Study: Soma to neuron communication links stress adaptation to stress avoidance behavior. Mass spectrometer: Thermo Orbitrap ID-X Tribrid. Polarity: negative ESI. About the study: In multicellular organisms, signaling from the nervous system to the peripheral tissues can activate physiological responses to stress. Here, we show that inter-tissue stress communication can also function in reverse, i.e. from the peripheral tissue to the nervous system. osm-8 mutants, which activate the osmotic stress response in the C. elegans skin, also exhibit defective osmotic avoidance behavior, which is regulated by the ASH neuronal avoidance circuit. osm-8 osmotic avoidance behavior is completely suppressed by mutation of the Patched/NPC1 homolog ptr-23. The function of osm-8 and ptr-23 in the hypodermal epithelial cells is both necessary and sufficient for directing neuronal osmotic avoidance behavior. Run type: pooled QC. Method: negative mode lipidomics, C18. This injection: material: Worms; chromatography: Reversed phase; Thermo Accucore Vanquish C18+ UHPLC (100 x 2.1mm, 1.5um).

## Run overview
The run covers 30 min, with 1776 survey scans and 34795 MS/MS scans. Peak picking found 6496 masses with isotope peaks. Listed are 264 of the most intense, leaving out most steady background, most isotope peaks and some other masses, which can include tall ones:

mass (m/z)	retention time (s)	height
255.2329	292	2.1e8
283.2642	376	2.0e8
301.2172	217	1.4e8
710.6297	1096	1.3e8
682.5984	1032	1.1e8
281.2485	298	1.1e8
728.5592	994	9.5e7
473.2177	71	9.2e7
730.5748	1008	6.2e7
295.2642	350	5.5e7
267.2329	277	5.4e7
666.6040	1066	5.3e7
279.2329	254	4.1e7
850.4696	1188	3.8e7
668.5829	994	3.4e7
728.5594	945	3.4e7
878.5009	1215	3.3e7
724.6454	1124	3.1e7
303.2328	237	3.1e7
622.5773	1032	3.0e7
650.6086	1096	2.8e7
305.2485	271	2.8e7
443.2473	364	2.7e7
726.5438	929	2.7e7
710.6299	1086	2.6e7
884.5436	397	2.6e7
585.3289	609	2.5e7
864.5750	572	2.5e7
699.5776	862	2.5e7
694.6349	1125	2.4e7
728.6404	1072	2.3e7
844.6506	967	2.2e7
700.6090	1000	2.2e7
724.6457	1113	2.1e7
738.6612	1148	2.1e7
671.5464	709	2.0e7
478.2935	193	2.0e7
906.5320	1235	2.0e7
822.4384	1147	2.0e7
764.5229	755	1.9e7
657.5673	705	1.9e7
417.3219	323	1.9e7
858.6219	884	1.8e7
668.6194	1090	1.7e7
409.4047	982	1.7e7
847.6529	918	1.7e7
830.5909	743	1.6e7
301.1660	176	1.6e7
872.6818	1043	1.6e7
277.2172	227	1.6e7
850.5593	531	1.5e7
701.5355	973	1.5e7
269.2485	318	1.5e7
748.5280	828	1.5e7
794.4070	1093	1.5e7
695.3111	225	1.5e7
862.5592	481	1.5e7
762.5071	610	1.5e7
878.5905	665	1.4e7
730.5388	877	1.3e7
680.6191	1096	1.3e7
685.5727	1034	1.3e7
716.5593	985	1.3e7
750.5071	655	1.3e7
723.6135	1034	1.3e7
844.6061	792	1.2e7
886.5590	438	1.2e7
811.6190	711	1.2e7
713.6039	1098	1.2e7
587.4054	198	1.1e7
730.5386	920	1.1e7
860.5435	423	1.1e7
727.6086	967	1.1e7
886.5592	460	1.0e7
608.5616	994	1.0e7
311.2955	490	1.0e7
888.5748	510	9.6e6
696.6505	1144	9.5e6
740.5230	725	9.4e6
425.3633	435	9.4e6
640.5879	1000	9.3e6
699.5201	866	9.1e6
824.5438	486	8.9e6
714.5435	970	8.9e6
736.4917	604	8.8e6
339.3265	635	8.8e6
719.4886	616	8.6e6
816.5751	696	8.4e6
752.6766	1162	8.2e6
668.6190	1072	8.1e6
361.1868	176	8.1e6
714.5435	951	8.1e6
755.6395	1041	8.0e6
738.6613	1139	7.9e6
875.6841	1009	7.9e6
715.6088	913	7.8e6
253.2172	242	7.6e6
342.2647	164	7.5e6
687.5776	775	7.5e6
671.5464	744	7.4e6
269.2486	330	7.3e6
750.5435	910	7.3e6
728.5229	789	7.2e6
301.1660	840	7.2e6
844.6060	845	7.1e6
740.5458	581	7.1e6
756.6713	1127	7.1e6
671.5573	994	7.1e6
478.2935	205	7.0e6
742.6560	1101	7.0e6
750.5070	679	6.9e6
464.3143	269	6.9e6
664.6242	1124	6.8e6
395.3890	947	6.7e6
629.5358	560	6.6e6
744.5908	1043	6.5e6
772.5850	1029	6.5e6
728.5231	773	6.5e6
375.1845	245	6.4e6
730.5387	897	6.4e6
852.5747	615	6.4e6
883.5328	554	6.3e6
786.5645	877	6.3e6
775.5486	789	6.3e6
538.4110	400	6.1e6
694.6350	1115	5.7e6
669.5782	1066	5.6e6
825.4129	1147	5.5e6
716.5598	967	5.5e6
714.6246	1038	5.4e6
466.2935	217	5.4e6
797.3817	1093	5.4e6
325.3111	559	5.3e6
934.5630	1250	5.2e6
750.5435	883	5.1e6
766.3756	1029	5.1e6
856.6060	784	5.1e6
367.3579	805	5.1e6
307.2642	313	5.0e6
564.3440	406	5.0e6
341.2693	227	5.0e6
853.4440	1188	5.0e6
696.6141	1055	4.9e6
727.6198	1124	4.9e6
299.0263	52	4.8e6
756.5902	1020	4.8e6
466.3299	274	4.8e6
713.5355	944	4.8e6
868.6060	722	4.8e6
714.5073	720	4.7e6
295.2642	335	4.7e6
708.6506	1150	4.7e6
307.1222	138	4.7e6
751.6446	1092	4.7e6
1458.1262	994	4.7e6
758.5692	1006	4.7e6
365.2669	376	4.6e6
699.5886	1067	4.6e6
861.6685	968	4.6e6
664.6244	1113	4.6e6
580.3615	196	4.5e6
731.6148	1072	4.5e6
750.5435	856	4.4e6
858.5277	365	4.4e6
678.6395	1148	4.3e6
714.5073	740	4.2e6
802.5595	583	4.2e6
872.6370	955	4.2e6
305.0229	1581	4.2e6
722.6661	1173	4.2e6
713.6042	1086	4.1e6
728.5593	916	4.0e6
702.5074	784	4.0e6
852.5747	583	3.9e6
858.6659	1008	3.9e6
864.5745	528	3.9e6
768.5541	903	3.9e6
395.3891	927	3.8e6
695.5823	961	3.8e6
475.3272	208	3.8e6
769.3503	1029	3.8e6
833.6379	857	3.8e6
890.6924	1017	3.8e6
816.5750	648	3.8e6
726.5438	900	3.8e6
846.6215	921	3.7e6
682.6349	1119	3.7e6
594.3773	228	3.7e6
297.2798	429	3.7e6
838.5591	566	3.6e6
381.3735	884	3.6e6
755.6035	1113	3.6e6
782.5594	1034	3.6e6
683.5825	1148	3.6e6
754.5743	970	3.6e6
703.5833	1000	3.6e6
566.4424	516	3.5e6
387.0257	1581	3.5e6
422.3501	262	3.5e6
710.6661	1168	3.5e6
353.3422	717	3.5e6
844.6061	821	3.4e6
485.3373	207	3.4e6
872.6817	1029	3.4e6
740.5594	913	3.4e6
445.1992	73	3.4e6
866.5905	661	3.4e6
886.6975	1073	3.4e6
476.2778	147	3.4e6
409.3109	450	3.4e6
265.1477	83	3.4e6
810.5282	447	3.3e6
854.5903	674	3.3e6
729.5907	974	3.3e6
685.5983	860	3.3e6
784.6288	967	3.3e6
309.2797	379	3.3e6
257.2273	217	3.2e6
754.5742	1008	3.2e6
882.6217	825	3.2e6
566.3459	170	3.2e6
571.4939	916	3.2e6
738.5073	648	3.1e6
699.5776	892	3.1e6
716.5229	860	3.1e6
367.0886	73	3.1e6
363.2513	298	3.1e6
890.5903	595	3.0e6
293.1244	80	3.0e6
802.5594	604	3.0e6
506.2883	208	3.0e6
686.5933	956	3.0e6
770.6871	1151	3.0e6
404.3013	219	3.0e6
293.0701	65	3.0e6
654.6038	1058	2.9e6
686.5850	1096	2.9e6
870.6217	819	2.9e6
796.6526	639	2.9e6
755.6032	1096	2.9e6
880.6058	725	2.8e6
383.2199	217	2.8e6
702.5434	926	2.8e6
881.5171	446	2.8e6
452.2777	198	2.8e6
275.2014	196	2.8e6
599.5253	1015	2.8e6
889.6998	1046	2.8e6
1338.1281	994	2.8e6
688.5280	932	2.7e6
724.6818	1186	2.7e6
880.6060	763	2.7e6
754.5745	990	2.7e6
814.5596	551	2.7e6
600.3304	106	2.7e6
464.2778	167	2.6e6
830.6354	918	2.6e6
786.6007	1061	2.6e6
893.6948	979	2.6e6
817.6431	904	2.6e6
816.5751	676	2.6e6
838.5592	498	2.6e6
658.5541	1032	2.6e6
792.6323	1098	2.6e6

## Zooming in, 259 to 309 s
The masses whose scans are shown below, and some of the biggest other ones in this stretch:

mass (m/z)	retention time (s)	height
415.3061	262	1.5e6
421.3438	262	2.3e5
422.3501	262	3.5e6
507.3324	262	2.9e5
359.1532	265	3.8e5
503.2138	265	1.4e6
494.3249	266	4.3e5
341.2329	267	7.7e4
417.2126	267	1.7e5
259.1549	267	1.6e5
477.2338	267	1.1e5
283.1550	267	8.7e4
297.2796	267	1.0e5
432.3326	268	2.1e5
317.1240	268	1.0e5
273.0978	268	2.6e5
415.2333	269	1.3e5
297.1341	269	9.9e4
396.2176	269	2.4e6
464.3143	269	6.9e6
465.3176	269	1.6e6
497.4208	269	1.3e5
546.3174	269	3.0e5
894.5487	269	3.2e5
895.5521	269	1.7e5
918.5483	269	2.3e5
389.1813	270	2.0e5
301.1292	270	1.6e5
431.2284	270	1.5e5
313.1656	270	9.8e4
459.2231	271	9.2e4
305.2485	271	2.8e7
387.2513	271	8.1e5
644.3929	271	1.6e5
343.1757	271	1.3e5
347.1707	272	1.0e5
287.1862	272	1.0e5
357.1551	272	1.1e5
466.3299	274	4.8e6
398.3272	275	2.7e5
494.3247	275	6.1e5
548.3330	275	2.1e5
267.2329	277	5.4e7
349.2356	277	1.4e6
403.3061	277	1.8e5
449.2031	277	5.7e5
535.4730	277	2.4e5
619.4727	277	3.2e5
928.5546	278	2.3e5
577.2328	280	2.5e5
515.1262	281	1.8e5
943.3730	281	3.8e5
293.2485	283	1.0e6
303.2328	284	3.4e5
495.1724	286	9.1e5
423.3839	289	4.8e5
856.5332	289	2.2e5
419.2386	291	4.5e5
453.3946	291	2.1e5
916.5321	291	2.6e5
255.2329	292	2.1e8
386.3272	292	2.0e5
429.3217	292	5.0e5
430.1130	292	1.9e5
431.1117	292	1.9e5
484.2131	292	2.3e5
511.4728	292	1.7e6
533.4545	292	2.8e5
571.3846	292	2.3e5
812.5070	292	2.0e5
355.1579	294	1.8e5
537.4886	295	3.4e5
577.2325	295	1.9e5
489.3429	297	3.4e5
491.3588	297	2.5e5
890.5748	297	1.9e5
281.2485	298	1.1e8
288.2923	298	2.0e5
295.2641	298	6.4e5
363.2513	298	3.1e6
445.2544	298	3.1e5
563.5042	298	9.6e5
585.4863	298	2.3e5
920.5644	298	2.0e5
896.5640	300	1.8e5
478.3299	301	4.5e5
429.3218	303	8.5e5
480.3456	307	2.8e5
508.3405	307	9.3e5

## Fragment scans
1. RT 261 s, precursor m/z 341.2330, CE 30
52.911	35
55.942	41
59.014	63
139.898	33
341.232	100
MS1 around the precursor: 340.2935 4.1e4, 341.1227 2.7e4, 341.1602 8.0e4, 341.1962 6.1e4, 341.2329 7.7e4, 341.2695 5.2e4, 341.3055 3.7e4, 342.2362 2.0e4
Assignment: Ion formula probably C19H33O5-. The spectrum may be mixed.

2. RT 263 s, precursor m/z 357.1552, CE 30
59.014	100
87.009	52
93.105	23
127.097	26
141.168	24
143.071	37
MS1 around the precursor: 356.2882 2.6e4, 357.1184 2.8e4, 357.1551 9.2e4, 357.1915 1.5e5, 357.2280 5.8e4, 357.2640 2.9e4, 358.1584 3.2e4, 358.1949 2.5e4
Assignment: Composition C17H25O8-; not identified further. Estimated probability 0.96.
Peaks: 59.014 C2H3O2-; 87.009 C3H3O3-; 143.071 C7H11O3-

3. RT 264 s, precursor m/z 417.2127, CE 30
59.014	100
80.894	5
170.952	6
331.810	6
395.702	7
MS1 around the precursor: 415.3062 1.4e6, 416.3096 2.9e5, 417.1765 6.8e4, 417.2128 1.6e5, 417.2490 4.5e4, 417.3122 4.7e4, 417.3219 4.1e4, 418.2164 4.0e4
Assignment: Ion formula probably C20H33O9-. Estimated probability 0.64. The spectrum may be mixed.
Peaks: 59.014 C2H3O2-

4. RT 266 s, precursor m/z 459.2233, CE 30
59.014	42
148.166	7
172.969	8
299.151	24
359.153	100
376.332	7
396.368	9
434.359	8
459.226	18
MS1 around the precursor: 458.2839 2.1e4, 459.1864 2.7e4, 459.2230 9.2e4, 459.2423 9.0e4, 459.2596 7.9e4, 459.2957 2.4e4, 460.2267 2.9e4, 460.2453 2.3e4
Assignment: Ion formula probably C22H35O10-. This ion alone may not settle the call. The spectrum may be mixed.

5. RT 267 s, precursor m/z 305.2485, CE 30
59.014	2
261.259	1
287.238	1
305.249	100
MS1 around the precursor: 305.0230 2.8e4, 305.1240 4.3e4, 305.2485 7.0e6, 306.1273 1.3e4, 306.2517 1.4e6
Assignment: Composition C20H33O2-; not identified further. Estimated probability 1.00. Class: Fatty Acyls. May be an in-source fragment.
Peaks: 59.014 C2H3O2-; 261.259 C19H33- (CO2 lost); 287.238 C20H31O- (H2O lost); 305.249 C20H33O2- (precursor)

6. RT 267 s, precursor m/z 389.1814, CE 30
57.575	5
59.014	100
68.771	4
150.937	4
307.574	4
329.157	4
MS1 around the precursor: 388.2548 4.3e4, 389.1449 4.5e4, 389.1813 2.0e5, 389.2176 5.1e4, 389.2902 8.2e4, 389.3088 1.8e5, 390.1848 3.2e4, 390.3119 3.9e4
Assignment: Ion formula probably C18H29O9-. Estimated probability 0.90. The spectrum may be mixed.
Peaks: 59.014 C2H3O2-

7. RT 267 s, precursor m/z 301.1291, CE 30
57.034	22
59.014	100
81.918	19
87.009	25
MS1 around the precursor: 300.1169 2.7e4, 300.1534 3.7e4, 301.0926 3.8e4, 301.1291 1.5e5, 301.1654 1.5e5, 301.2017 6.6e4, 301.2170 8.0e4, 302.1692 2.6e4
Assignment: Composition C14H21O7-; not identified further. Estimated probability 0.98.
Peaks: 57.034 C3H5O-; 59.014 C2H3O2-; 87.009 C3H3O3-

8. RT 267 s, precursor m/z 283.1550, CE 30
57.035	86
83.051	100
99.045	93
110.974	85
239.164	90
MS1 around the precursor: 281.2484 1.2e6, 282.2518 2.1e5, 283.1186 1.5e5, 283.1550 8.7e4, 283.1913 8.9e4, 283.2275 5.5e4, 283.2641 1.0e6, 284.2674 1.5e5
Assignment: Composition C15H23O5-; not identified further. Estimated probability 0.98.
Peaks: 57.035 C3H5O-; 83.051 C5H7O-; 99.045 C5H7O2-

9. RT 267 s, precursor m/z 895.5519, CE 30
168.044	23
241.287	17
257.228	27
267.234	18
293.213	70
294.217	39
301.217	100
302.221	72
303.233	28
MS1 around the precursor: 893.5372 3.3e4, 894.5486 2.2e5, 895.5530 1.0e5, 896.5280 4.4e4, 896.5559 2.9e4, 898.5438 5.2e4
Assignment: Tentatively CCCCCC=CCC=CCC=CC=CC(O)CCCC(=O)OC(COC(=O)CCCCCCCCc1oc(CCC)c(C)c1C)COP(=O)([O-])OCC[N+](C)(C)C or a related isomer (C46H78NO10P, [M+CH3COO]-). Estimated probability 0.52. Class: Glycerophospholipids. The selected precursor is its M+1 isotope peak.

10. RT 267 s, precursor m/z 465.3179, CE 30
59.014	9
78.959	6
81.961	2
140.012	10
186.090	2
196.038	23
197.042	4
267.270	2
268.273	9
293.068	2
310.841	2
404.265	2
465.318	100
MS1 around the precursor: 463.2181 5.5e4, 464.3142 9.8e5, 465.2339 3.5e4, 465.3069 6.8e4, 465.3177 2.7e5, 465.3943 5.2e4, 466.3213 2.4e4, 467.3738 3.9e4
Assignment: Composition C23H47NO6P-; not identified further. Estimated probability 0.98. Class: Glycerophospholipids. The selected precursor is its M+1 isotope peak.

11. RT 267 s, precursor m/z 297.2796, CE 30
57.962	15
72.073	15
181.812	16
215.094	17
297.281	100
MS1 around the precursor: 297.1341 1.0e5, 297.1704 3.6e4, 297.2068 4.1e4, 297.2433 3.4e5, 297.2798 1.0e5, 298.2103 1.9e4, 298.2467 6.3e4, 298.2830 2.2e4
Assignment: Ion formula probably C19H37O2-. The spectrum may be mixed.

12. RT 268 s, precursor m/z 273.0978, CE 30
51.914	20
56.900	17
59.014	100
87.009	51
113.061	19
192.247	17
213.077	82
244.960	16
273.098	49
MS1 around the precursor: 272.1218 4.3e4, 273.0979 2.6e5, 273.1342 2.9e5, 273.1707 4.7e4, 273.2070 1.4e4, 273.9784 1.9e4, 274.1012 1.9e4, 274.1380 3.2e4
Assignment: Composition C12H17O7-; not identified further. Estimated probability 0.99.
Peaks: 59.014 C2H3O2-; 87.009 C3H3O3-; 113.061 C6H9O2-; 213.077 C10H13O5- (C2H4O2 lost); 273.098 C12H17O7- (precursor)

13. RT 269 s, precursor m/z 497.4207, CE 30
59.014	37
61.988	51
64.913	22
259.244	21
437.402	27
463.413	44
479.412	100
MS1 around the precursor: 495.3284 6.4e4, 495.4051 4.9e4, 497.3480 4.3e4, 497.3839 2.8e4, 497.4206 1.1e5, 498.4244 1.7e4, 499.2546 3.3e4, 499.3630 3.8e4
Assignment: Composition C30H57O5-; not identified further. Estimated probability 0.93.
Peaks: 59.014 C2H3O2-; 259.244 C19H31-; 479.412 C30H55O4- (H2O lost)

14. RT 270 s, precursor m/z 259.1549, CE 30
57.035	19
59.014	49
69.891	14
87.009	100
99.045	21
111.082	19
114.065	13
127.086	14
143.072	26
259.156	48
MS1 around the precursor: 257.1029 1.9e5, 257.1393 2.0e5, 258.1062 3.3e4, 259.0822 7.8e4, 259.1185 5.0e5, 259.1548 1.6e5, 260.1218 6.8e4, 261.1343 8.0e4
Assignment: Composition C13H23O5-; not identified further. Estimated probability 1.00.
Peaks: 57.035 C3H5O-; 59.014 C2H3O2-; 87.009 C3H3O3-; 99.045 C5H7O2-; 111.082 C7H11O-; 143.072 C7H11O3-; 259.156 C13H23O5- (precursor)

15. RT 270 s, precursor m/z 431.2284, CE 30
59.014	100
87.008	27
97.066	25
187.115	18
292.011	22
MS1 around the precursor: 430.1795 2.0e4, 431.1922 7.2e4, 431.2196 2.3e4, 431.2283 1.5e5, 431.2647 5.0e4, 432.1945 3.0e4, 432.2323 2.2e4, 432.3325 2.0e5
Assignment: Composition C21H35O9-; not identified further. This scan alone may not settle the call. Estimated probability 0.96. The spectrum may be mixed.
Peaks: 59.014 C2H3O2-; 87.008 C3H3O3-; 97.066 C6H9O-

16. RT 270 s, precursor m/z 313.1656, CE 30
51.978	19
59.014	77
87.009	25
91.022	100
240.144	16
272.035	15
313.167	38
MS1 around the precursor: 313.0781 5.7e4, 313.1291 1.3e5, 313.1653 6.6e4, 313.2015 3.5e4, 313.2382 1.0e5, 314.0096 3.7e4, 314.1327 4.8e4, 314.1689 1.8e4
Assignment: Ion formula probably C16H25O6-. This scan alone may not settle the call. The spectrum may be mixed.

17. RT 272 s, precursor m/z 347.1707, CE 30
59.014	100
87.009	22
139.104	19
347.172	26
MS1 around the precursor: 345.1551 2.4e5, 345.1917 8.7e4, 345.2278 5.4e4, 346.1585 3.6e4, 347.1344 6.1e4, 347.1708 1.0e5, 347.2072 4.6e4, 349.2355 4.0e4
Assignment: Composition C16H27O8-; not identified further. Estimated probability 0.94.
Peaks: 59.014 C2H3O2-; 87.009 C3H3O3-; 347.172 C16H27O8- (precursor)

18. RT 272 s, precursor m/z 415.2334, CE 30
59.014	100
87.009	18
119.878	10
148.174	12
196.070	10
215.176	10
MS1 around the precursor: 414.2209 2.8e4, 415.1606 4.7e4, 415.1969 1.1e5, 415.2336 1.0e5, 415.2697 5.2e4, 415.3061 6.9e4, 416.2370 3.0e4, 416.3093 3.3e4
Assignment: Ion formula probably C21H35O8-. Estimated probability 0.65. The spectrum may be mixed.
Peaks: 59.014 C2H3O2-; 87.009 C3H3O3-

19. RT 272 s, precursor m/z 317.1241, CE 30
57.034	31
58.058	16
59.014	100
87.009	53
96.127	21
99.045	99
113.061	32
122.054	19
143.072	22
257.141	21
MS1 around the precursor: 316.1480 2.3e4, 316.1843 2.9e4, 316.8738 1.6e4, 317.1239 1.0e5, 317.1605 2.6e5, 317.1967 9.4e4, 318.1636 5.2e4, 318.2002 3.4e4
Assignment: Ion formula probably C14H21O8-. Estimated probability 0.57. The spectrum may be mixed.
Peaks: 57.034 C3H5O-; 59.014 C2H3O2-; 87.009 C3H3O3-; 99.045 C5H7O2-; 113.061 C6H9O2-; 143.072 C7H11O3-

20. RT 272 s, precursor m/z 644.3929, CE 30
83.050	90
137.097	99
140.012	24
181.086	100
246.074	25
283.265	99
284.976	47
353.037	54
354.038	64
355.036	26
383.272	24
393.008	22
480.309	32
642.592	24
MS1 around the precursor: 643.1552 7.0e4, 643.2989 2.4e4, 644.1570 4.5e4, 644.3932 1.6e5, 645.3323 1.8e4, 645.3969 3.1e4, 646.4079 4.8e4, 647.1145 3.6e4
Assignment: Tentatively the lipid PE 28:3;O (C33H60NO9P, [M-H]-). Estimated probability 0.74.
Peaks: 83.050 C5H7O-; 137.097 C9H13O-; 140.012 C2H7NO4P-; 181.086 C10H13O3-; 246.074 C6H17NO7P-; 283.265 C18H35O2-; 383.272 C22H40O3P-; 480.309 C23H47NO7P-

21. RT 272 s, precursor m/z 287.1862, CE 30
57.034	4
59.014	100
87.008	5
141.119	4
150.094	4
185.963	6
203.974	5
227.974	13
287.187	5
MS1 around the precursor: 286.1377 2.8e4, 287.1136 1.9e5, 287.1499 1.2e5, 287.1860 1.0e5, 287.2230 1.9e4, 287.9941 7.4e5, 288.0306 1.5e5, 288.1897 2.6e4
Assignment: Composition C15H27O5-; not identified further. This scan alone may not settle the call. Estimated probability 0.93. The spectrum may be mixed.
Peaks: 57.034 C3H5O-; 59.014 C2H3O2-; 87.008 C3H3O3-; 287.187 C15H27O5- (precursor)

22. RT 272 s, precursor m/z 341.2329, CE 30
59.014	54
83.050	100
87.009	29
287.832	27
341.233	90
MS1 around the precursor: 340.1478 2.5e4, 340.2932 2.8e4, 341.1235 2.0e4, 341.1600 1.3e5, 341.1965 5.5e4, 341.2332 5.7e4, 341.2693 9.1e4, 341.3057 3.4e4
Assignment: Composition C19H33O5-; not identified further. Estimated probability 0.99.
Peaks: 59.014 C2H3O2-; 83.050 C5H7O-; 87.009 C3H3O3-; 341.233 C19H33O5- (precursor)

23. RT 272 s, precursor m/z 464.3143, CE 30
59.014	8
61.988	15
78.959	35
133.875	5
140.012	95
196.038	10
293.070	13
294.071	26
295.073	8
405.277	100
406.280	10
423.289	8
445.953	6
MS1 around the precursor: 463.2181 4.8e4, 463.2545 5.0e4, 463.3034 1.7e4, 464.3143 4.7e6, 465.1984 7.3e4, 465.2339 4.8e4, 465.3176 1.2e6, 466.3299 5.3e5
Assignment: Ion formula probably C23H47NO6P-. Estimated probability 0.88. Class: Glycerophospholipids.
Peaks: 59.014 C2H3O2-; 78.959 O3P-; 140.012 C2H7NO4P-; 196.038 C5H11NO5P-; 405.277 C21H42O5P- (C2H5NO lost); 423.289 C21H44O6P- (C2H3N lost)

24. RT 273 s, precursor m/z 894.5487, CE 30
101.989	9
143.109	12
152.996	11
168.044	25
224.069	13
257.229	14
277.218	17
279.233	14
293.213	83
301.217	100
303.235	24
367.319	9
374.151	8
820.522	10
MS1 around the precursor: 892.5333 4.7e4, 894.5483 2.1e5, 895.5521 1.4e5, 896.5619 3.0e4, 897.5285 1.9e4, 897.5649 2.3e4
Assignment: Tentatively CCCCCC=CCC=CCC=CC=CC(O)CCCC(=O)OC(COC(=O)CCCCCCCCc1oc(CCC)c(C)c1C)COP(=O)([O-])OCC[N+](C)(C)C or a related isomer (C46H78NO10P, [M+CH3COO]-). Estimated probability 0.52. Class: Glycerophospholipids.
Peaks: 152.996 C3H6O5P-; 168.044 C4H11NO4P-; 224.069 C7H15NO5P-; 277.218 C18H29O2-; 279.233 C18H31O2-; 293.213 C18H29O3-; 301.217 C20H29O2-

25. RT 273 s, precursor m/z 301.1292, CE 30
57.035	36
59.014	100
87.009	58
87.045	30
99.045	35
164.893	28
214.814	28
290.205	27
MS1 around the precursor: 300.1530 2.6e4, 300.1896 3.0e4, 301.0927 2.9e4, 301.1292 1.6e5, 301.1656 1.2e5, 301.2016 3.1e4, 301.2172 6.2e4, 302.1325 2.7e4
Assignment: Composition C14H21O7-; not identified further. Estimated probability 0.98.
Peaks: 57.035 C3H5O-; 59.014 C2H3O2-; 87.009 C3H3O3-; 87.045 C4H7O2-; 99.045 C5H7O2-

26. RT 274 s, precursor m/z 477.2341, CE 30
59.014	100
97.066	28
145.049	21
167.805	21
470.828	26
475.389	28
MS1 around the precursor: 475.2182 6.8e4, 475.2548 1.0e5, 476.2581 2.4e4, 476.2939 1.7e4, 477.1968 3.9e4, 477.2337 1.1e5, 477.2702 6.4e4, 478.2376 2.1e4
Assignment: Ion formula probably C22H37O11-. This scan alone may not settle the call. Estimated probability 0.83.
Peaks: 59.014 C2H3O2-; 97.066 C6H9O-

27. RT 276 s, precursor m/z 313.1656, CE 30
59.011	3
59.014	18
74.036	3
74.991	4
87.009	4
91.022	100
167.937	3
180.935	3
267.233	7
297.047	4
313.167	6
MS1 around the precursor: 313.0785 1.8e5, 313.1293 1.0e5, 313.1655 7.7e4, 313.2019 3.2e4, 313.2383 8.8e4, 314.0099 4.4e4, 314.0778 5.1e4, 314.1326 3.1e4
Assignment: Ion formula probably C16H25O6-. This scan alone may not settle the call. Much of the strong signal is not assigned to this ion. The spectrum may be mixed.

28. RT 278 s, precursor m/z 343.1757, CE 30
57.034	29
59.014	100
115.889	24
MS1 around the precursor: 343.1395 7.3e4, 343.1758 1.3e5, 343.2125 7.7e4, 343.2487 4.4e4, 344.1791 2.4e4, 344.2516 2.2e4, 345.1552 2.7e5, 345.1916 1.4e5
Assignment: Composition C17H27O7-; not identified further. Estimated probability 0.97.
Peaks: 57.034 C3H5O-; 59.014 C2H3O2-

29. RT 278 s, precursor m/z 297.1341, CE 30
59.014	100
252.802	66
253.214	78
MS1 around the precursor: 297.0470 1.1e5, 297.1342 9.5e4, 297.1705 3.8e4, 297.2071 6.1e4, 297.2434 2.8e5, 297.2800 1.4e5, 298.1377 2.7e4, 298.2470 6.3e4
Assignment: Composition C15H21O6-; not identified further. This scan alone may not settle the call. The spectrum may be mixed.

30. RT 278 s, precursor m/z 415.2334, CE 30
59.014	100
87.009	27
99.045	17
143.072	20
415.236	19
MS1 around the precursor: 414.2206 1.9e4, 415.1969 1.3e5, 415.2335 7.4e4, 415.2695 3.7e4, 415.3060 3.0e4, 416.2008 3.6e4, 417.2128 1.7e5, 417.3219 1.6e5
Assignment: Composition C21H35O8-; not identified further. Estimated probability 0.98.
Peaks: 59.014 C2H3O2-; 87.009 C3H3O3-; 99.045 C5H7O2-; 143.072 C7H11O3-; 415.236 C21H35O8- (precursor)

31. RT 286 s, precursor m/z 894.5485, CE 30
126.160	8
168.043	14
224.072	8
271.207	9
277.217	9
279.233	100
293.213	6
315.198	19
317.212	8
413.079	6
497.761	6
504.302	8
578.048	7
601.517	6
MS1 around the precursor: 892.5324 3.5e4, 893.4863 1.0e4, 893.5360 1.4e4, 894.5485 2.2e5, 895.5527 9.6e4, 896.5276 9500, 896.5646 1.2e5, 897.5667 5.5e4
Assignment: C48H81NO12P-; most likely C46H78NO10P as [M+CH3COO]-. No structure assigned. Estimated probability 0.74.
Peaks: 168.043 C4H11NO4P-; 224.072 C14H10NO2-; 271.207 C19H27O-; 277.217 C18H29O2-; 279.233 C18H31O2-; 315.198 C23H25N-•; 317.212 C20H29O3-; 413.079 C21H18O7P-

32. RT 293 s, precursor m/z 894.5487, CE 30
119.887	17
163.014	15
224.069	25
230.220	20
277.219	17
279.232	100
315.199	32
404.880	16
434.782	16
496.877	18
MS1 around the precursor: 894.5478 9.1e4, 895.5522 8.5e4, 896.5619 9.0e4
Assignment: C48H81NO12P-; most likely C47H80NO10P as [M+HCOO]-. No structure assigned. Estimated probability 0.79. Class: Glycerophospholipids. This scan alone may not settle the call.
Peaks: 224.069 C7H15NO5P-; 279.232 C18H31O2-; 315.199 C23H25N-•

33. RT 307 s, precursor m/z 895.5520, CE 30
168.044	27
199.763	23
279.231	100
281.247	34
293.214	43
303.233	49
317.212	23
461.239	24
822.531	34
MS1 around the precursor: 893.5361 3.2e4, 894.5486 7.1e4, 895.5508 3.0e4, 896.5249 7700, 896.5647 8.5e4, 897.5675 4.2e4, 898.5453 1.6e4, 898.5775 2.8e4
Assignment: Ion formula probably C48H81NO12P-. The selected precursor is its M+1 isotope peak.

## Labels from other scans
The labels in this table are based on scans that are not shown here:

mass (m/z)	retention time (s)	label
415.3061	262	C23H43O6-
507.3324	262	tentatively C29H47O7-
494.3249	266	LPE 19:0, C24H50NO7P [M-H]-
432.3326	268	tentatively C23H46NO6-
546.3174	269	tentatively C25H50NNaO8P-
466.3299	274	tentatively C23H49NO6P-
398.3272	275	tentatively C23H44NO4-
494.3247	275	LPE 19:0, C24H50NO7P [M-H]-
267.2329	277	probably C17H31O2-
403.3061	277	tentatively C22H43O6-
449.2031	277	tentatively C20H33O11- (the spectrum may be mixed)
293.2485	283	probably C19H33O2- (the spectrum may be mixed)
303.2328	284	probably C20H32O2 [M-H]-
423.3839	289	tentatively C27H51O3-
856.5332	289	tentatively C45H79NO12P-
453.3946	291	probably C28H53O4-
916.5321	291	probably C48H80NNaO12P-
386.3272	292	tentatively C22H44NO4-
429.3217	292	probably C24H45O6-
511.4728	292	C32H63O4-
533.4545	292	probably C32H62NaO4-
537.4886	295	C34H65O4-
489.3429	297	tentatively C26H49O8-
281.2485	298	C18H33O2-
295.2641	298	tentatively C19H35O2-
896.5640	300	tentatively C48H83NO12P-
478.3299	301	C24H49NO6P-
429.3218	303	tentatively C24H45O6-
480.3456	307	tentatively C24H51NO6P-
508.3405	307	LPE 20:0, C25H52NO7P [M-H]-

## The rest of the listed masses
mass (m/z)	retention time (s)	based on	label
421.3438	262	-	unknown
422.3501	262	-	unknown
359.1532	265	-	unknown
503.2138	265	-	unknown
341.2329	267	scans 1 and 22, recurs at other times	tentatively C19H33O5- (the spectrum may be mixed) (perhaps background, or a peak's tail)
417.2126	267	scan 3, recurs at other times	tentatively C20H33O9- (the spectrum may be mixed) (perhaps background, or a peak's tail)
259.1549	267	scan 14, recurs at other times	C13H23O5- (perhaps background, or a peak's tail)
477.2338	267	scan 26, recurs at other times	tentatively C22H37O11- (perhaps background, or a peak's tail)
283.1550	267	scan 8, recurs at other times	C15H23O5- (perhaps background, or a peak's tail)
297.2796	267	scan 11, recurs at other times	tentatively C19H37O2- (the spectrum may be mixed) (perhaps background, or a peak's tail)
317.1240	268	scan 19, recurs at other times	tentatively C14H21O8- (the spectrum may be mixed) (perhaps background, or a peak's tail)
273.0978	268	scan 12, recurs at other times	C12H17O7- (perhaps background, or a peak's tail)
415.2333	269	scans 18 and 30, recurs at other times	tentatively C21H35O8- (the spectrum may be mixed) (perhaps background, or a peak's tail)
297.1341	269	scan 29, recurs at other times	probably C15H21O6- (the spectrum may be mixed) (perhaps background, or a peak's tail)
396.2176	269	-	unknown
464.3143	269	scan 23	tentatively C23H47NO6P-
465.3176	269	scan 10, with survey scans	probably an isotope peak of 464.3143
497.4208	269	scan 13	C30H57O5-
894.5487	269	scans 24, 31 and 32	tentatively CCCCCC=CCC=CCC=CC=CC(O)CCCC(=O)OC(COC(=O)CCCCCCCCc1oc(CCC)c(C)c1C)COP(=O)([O-])OCC[N+](C)(C)C or an isomer, C46H78NO10P [M+CH3COO]-
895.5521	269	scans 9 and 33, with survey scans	probably an isotope peak of 894.5487
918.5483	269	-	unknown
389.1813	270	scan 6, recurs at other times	tentatively C18H29O9- (the spectrum may be mixed) (perhaps background, or a peak's tail)
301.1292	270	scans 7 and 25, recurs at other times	C14H21O7- (perhaps background, or a peak's tail)
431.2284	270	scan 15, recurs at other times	probably C21H35O9- (the spectrum may be mixed) (perhaps background, or a peak's tail)
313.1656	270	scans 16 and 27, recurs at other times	tentatively C16H25O6- (the spectrum may be mixed) (perhaps background, or a peak's tail)
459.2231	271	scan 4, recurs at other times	tentatively C22H35O10- (the spectrum may be mixed) (perhaps background, or a peak's tail)
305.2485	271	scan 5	C20H33O2-
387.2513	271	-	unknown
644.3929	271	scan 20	tentatively PE 28:3;O, C33H60NO9P [M-H]-
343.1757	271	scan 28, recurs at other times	C17H27O7- (perhaps background, or a peak's tail)
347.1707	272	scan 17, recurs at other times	C16H27O8- (perhaps background, or a peak's tail)
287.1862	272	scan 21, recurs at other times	probably C15H27O5- (the spectrum may be mixed) (perhaps background, or a peak's tail)
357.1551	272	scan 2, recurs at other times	C17H25O8- (perhaps background, or a peak's tail)
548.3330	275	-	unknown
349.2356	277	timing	probably [M-H+CH3COONa]- of the molecule that gives 267.2329 (C17H32O2)
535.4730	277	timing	probably [2M-H]- of the molecule that gives 267.2329 (C17H32O2)
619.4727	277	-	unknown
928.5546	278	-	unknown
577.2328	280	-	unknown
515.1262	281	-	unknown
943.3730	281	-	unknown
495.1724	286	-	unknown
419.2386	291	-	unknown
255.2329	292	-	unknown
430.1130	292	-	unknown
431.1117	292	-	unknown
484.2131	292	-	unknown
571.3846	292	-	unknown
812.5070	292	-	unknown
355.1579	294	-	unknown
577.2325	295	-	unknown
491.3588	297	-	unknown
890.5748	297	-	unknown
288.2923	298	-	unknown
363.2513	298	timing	probably [M-H+CH3COONa]- of the molecule that gives 281.2485 (C18H34O2)
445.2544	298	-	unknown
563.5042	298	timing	probably [2M-H]- of the molecule that gives 281.2485 (C18H34O2)
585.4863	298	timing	probably [2M+Na-2H]- of the molecule that gives 281.2485 (C18H34O2)
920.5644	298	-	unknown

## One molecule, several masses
- At 277 s, 3 masses probably come from one molecule, C17H32O2: 267.2329 [M-H]-, 349.2356 [M-H+CH3COONa]- and 535.4730 [2M-H]-.
- At 298 s, 4 masses probably come from one molecule, C18H34O2: 281.2485 [M-H]-, 363.2513 [M-H+CH3COONa]-, 563.5042 [2M-H]- and 585.4863 [2M+Na-2H]-.